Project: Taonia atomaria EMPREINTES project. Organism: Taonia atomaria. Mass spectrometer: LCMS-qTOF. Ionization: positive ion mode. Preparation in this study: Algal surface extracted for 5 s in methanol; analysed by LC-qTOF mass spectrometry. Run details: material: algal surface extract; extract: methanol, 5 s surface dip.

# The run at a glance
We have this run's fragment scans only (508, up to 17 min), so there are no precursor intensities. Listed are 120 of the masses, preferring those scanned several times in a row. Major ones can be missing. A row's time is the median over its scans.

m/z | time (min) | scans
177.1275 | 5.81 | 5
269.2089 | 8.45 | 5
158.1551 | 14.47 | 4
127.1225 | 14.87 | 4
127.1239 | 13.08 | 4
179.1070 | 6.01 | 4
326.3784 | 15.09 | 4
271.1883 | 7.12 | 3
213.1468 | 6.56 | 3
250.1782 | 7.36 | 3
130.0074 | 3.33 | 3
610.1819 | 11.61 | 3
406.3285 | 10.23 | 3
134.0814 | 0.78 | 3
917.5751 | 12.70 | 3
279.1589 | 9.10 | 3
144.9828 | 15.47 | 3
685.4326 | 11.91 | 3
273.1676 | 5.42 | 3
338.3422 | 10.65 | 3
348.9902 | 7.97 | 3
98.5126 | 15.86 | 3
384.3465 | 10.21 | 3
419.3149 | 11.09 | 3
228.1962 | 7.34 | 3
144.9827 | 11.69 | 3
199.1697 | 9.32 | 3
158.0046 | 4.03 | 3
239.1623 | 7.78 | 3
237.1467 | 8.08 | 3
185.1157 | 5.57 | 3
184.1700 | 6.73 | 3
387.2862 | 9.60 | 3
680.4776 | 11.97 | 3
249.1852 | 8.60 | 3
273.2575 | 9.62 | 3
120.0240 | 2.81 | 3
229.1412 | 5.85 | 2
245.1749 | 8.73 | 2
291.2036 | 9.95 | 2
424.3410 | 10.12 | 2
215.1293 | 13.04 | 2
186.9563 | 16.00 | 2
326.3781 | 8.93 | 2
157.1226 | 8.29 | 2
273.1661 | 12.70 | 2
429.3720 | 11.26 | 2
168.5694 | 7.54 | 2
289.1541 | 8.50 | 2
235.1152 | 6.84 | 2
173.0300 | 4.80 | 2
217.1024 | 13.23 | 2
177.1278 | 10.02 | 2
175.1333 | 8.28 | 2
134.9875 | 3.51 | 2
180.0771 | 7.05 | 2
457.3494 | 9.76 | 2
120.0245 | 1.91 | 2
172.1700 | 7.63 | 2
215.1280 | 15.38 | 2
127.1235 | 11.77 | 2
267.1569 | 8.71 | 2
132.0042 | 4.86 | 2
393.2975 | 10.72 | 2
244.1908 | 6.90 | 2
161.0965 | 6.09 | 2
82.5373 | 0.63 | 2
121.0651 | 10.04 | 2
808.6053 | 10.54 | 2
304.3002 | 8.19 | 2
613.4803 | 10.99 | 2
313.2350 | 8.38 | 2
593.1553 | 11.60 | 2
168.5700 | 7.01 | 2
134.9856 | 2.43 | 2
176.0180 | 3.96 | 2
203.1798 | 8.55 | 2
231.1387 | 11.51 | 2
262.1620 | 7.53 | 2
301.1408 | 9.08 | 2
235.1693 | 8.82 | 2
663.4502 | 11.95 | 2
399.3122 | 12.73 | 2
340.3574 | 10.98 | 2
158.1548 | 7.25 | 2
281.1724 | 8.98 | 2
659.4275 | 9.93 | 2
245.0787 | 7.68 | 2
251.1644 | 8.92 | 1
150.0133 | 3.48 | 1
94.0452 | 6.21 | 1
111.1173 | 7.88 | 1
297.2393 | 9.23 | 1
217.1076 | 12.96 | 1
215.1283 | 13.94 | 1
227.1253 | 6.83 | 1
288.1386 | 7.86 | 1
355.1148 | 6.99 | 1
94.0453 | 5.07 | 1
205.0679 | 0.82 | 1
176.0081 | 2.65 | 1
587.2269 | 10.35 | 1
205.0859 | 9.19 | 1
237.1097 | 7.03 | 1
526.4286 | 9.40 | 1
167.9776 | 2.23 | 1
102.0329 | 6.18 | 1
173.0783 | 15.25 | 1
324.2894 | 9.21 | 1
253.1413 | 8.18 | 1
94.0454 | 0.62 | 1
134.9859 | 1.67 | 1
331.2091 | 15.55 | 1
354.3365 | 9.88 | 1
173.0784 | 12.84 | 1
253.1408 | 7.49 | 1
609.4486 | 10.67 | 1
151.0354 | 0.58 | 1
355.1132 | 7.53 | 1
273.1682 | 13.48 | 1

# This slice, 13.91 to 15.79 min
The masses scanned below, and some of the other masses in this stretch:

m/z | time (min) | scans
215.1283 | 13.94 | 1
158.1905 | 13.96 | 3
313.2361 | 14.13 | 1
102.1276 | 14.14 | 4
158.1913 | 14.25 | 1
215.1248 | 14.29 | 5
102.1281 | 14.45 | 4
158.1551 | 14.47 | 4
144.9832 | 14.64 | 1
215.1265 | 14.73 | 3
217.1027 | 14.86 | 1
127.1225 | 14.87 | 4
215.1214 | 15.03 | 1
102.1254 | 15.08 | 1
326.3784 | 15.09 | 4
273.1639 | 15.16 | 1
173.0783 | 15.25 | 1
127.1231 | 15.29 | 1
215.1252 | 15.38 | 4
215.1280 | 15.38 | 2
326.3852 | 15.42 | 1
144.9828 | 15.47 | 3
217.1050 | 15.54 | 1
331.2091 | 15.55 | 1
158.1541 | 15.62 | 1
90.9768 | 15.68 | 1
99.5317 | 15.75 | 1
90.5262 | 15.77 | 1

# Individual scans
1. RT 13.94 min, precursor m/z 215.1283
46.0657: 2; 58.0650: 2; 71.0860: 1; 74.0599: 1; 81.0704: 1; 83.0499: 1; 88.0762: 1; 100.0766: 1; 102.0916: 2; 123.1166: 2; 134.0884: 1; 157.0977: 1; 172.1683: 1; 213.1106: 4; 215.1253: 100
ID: Low-mass fragments fit 123.1166 C9H15+, 83.0499 C5H7O+, 81.0704 C6H9+, 71.0860 C5H11+, 58.0650 C3H8N+, 46.0657 C2H8N+. No confident formula. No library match.

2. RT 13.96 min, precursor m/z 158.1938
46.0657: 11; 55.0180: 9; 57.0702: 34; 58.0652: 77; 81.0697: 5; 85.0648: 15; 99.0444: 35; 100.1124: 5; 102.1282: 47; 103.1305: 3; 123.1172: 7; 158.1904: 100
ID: No confident formula. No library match.

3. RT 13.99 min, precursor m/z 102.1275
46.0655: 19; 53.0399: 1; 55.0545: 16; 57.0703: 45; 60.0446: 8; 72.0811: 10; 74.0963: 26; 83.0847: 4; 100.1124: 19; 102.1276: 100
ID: Ion formula C6H16N+; adduct and structure open. Estimated probability 0.92. Likely class: Organonitrogen compounds. May be an in-source fragment.
Peak formulas, by exact mass: 46.0655 = C2H8N+ (loss of C4H8); 55.0545 = C4H7+; 57.0703 = C4H9+ (loss of C2H7N); 72.0811 = C4H10N+ (loss of C2H6); 74.0963 = C4H12N+ (loss of C2H4); 102.1276 = C6H16N+ precursor

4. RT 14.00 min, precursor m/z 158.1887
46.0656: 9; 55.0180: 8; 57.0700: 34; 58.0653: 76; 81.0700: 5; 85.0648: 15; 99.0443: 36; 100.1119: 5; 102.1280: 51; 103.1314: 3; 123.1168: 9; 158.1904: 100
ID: Ion formula C10H24N+; adduct and structure open. Estimated probability 1.00. Likely class: Organonitrogen compounds.
Peak formulas, by exact mass: 46.0656 = C2H8N+; 57.0700 = C4H9+; 58.0653 = C3H8N+; 100.1119 = C6H14N+ (loss of C4H10); 102.1280 = C6H16N+ (loss of C4H8); 158.1904 = C10H24N+ precursor

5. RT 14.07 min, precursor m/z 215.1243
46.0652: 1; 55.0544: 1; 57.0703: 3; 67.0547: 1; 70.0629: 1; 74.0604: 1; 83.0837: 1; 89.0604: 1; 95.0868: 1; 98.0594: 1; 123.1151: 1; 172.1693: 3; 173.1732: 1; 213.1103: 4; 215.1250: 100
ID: Neutral losses: C5H8O4 to 83.0837. Low-mass fragments fit 95.0868 C7H11+, 89.0604 C4H9O2+, 57.0703 C4H9+, 46.0652 C2H8N+. Commonly read as 89.0604 (polyethylene glycol unit), though other structures fit. No confident formula. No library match.

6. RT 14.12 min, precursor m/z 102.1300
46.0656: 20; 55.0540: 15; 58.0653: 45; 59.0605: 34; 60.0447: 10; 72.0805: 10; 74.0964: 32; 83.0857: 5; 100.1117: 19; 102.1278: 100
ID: Likely formula C6H15N ([M+H]+, ion C6H16N+). Estimated probability 0.89.
Peak formulas, by exact mass: 46.0656 = C2H8N+ (loss of C4H8); 55.0540 = C4H7+; 58.0653 = C3H8N+ (loss of C3H8); 72.0805 = C4H10N+ (loss of C2H6); 74.0964 = C4H12N+ (loss of C2H4); 102.1278 = C6H16N+ precursor
Possible structures for C6H15N [M+H]+ (probability): Triethylamine, CCN(CC)CC 0.26; hexylamine, CCCCCCN 0.26; none of these 0.48

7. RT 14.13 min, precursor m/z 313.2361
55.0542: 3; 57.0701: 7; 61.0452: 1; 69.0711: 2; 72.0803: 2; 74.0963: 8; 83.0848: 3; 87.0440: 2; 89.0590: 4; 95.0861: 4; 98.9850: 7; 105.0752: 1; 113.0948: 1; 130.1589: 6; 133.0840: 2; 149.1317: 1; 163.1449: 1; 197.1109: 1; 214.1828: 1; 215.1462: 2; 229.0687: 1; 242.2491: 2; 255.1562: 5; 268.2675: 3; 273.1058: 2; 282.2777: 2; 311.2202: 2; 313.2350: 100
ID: Ion formula probably C18H33O4+.

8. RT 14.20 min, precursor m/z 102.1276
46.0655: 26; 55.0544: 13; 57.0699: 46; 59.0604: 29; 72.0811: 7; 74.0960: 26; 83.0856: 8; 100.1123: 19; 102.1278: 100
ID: Likely formula C6H15N ([M+H]+, ion C6H16N+). Estimated probability 0.99.
Peak formulas, by exact mass: 46.0655 = C2H8N+ (loss of C4H8); 55.0544 = C4H7+; 57.0699 = C4H9+ (loss of C2H7N); 72.0811 = C4H10N+ (loss of C2H6); 74.0960 = C4H12N+ (loss of C2H4); 102.1278 = C6H16N+ precursor

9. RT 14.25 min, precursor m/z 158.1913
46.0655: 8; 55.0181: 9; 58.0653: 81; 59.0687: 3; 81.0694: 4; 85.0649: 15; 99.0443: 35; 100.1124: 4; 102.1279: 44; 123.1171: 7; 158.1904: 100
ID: Likely formula C10H23N ([M+H]+, ion C10H24N+). Estimated probability 0.85. Likely class: Organonitrogen compounds.
Peak formulas, by exact mass: 46.0655 = C2H8N+; 58.0653 = C3H8N+; 100.1124 = C6H14N+ (loss of C4H10); 102.1279 = C6H16N+ (loss of C4H8); 158.1904 = C10H24N+ precursor
Possible structures (probability): Decylamine, CCCCCCCCCCN as [M+H]+ 0.12; N,N-dimethyloctan-1-amine, CCCCCCCCN(C)C as [M+H]+ 0.04; dibutyl(dimethyl)azanium, CCCC[N+](C)(C)CCCC as [M]+ 0.03; none of these 0.81

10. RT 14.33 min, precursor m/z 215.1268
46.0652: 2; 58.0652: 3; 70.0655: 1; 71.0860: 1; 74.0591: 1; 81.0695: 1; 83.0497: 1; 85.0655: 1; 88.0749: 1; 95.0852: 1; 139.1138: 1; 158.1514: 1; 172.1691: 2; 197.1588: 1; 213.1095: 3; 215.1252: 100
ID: Low-mass fragments fit 95.0852 C7H11+, 85.0655 C5H9O+, 81.0695 C6H9+, 71.0860 C5H11+, 70.0655 C4H8N+, 58.0652 C3H8N+, 46.0652 C2H8N+. Commonly read as 70.0655 (proline immonium), though other structures fit. No confident formula. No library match.

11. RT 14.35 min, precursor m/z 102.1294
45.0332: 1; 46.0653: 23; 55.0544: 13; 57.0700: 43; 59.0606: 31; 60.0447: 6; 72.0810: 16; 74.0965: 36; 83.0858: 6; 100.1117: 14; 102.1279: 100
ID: Likely formula C6H15N ([M+H]+, ion C6H16N+). Estimated probability 0.90.
Peak formulas, by exact mass: 46.0653 = C2H8N+ (loss of C4H8); 55.0544 = C4H7+; 57.0700 = C4H9+ (loss of C2H7N); 72.0810 = C4H10N+ (loss of C2H6); 74.0965 = C4H12N+ (loss of C2H4); 102.1279 = C6H16N+ precursor
Possible structures for C6H15N [M+H]+ (probability): Triethylamine, CCN(CC)CC 0.29; N,N-dimethylbutylamine, CCCCN(C)C 0.19; none of these 0.52

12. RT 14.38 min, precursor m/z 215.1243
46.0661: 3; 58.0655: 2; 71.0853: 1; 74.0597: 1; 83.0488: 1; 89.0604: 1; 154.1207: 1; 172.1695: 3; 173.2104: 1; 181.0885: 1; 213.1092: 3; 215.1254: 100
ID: Low-mass fragments fit 89.0604 C4H9O2+, 71.0853 C5H11+, 46.0661 C2H8N+. Commonly read as 89.0604 (polyethylene glycol unit), though other structures fit. No confident formula. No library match.

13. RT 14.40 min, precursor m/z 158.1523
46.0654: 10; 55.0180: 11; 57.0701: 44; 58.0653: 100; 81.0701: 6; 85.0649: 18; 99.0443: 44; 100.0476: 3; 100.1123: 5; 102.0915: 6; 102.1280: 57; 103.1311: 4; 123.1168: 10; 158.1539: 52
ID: Ion formula probably C9H20NO+. Estimated probability 0.89.
Peak formulas, by exact mass: 46.0654 = C2H8N+; 55.0180 = C3H3O+; 57.0701 = C4H9+; 58.0653 = C3H8N+; 81.0701 = C6H9+; 85.0649 = C5H9O+ (loss of C4H11N); 100.1123 = C6H14N+ (loss of C3H6O); 102.0915 = C5H12NO+ (loss of C4H8); 102.1280 = C6H16N+ (loss of C3H4O); 123.1168 = C9H15+ (loss of H2O + NH3); 158.1539 = C9H20NO+ precursor

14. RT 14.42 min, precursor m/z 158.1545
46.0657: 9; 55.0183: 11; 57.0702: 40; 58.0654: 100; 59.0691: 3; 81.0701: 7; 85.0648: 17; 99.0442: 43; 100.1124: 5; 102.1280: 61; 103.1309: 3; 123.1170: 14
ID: Ion formula probably C9H20NO+. This scan alone may not settle the call. Estimated probability 0.69.
Peak formulas, by exact mass: 46.0657 = C2H8N+; 55.0183 = C3H3O+; 57.0702 = C4H9+; 58.0654 = C3H8N+; 81.0701 = C6H9+; 85.0648 = C5H9O+ (loss of C4H11N); 100.1124 = C6H14N+ (loss of C3H6O); 102.1280 = C6H16N+ (loss of C3H4O); 123.1170 = C9H15+ (loss of H2O + NH3)
Possible structures for C9H19NO [M+H]+ (probability): 2,2,6,6-Tetramethyl-4-piperidinol, CC1(C)CC(O)CC(C)(C)N1 0.41; none of these 0.59

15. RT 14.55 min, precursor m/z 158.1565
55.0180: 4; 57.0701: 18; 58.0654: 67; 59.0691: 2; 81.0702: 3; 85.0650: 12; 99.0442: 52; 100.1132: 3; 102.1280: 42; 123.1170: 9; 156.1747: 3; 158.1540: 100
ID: No confident formula. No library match.

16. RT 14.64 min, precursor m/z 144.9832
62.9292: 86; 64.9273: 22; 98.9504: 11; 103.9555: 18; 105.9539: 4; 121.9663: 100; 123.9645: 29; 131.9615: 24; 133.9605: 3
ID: Likely inorganic or metal-containing ion. Estimated probability 0.80.

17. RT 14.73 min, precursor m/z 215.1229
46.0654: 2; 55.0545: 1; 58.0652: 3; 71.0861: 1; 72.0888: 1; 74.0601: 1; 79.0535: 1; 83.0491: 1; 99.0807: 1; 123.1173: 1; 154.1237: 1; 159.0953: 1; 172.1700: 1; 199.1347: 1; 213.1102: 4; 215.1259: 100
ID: Low-mass fragments fit 154.1237 C9H16NO+, 123.1173 C9H15+, 74.0601 C3H8NO+, 71.0861 C5H11+, 58.0652 C3H8N+, 55.0545 C4H7+, 46.0654 C2H8N+. No confident formula. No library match.

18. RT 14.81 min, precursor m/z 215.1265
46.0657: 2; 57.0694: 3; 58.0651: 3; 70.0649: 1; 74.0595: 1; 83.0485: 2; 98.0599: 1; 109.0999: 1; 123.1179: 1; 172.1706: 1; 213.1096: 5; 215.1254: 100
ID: Low-mass fragments fit 70.0649 C4H8N+, 58.0651 C3H8N+, 57.0694 C4H9+, 46.0657 C2H8N+. Commonly read as 70.0649 (proline immonium), though other structures fit. No confident formula. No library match.

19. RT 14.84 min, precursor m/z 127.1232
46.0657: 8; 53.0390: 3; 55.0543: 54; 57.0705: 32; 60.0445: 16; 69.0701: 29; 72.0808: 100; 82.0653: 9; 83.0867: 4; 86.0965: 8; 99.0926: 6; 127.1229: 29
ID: Likely formula C7H14N2 ([M+H]+, ion C7H15N2+). Estimated probability 0.89.
Peak formulas, by exact mass: 46.0657 = C2H8N+ (loss of C5H7N); 55.0543 = C4H7+ (loss of C3H8N2); 57.0705 = C4H9+ (loss of C3H6N2); 69.0701 = C5H9+ (loss of C2H6N2); 72.0808 = C4H10N+ (loss of C3H5N); 82.0653 = C5H8N+ (loss of C2H7N); 86.0965 = C5H12N+ (loss of C2H3N); 99.0926 = C5H11N2+ (loss of C2H4); 127.1229 = C7H15N2+ precursor

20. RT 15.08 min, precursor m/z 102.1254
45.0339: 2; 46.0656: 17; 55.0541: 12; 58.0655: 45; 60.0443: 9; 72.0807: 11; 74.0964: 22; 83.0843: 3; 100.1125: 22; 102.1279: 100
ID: Likely formula C6H15N ([M+H]+, ion C6H16N+). Estimated probability 0.89. Likely class: Organonitrogen compounds.
Peak formulas, by exact mass: 46.0656 = C2H8N+ (loss of C4H8); 55.0541 = C4H7+; 58.0655 = C3H8N+ (loss of C3H8); 72.0807 = C4H10N+ (loss of C2H6); 74.0964 = C4H12N+ (loss of C2H4); 102.1279 = C6H16N+ precursor
Possible structures for C6H15N [M+H]+ (probability): Triethylamine, CCN(CC)CC 0.27; hexylamine, CCCCCCN 0.12; none of these 0.61

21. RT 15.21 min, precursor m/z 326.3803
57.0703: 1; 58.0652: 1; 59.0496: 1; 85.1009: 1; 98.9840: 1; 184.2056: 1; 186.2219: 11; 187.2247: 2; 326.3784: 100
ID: Low-mass fragments fit 59.0496 C3H7O+, 58.0652 C3H8N+, 57.0703 C4H9+. No confident formula. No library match.

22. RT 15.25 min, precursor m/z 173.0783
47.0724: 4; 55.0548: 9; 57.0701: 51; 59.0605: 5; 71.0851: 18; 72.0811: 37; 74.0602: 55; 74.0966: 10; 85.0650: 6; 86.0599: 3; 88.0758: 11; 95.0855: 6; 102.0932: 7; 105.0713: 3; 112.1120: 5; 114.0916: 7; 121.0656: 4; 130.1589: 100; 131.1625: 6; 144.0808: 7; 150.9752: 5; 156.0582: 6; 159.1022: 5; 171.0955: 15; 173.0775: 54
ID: Low-mass fragments fit 71.0851 C5H11+, 57.0701 C4H9+. No confident formula. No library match.

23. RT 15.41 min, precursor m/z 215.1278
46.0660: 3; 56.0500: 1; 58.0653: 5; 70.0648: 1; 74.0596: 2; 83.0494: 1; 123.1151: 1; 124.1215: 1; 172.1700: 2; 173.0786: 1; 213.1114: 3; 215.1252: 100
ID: Low-mass fragments fit 70.0648 C4H8N+, 58.0653 C3H8N+, 56.0500 C3H6N+, 46.0660 C2H8N+. No confident formula. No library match.

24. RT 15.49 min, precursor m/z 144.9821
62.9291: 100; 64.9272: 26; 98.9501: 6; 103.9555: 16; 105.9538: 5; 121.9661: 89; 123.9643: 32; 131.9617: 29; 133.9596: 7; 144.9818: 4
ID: Likely inorganic or metal-containing ion. Estimated probability 0.80.

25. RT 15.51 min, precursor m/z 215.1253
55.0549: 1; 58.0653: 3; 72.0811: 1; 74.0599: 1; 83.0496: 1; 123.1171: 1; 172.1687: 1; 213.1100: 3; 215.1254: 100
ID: Low-mass fragments fit 72.0811 C4H10N+, 58.0653 C3H8N+. No confident formula. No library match.

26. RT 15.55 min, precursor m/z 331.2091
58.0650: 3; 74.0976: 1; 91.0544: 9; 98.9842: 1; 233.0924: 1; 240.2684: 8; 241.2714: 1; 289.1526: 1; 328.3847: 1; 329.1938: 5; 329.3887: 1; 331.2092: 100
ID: Low-mass fragments fit 91.0544 C7H7+, 74.0976 C4H12N+, 58.0650 C3H8N+. Commonly read as 91.0544 (benzyl or tropylium), though other structures fit. No confident formula. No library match.

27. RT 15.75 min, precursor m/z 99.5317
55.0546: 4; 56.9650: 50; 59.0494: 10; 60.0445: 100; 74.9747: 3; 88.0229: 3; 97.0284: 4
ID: No confident formula. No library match.

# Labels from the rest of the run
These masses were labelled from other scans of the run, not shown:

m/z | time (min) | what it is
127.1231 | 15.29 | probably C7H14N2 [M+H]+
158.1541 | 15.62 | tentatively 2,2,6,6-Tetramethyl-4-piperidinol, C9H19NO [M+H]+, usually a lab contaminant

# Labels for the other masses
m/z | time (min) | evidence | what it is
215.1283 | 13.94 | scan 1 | unlabelled
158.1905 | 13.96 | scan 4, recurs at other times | C10H24N+ (perhaps background, or a peak's tail)
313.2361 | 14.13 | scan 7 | tentatively C18H33O4+
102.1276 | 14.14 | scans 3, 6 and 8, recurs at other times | probably C6H15N [M+H]+ (perhaps background, or a peak's tail)
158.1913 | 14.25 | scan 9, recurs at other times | probably C10H23N [M+H]+ (perhaps background, or a peak's tail)
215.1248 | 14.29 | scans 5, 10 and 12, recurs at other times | unlabelled (perhaps background, or a peak's tail)
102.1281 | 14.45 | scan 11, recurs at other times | probably C6H15N [M+H]+ (perhaps background, or a peak's tail)
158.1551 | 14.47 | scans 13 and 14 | tentatively C9H20NO+
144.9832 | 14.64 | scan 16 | probably an inorganic or metal-containing ion
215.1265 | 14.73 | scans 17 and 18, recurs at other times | unlabelled (perhaps background, or a peak's tail)
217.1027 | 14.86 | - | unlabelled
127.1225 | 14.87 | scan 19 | probably C7H14N2 [M+H]+
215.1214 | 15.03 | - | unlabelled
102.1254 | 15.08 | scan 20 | probably C6H15N [M+H]+
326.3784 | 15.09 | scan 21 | unlabelled
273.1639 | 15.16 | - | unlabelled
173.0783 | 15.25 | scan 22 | unlabelled
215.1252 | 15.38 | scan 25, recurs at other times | unlabelled (perhaps background, or a peak's tail)
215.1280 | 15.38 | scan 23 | unlabelled
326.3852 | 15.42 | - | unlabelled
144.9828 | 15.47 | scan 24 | probably an inorganic or metal-containing ion
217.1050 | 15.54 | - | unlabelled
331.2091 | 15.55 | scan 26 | unlabelled
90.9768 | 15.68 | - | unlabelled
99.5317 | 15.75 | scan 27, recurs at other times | unlabelled (perhaps background, or a peak's tail)
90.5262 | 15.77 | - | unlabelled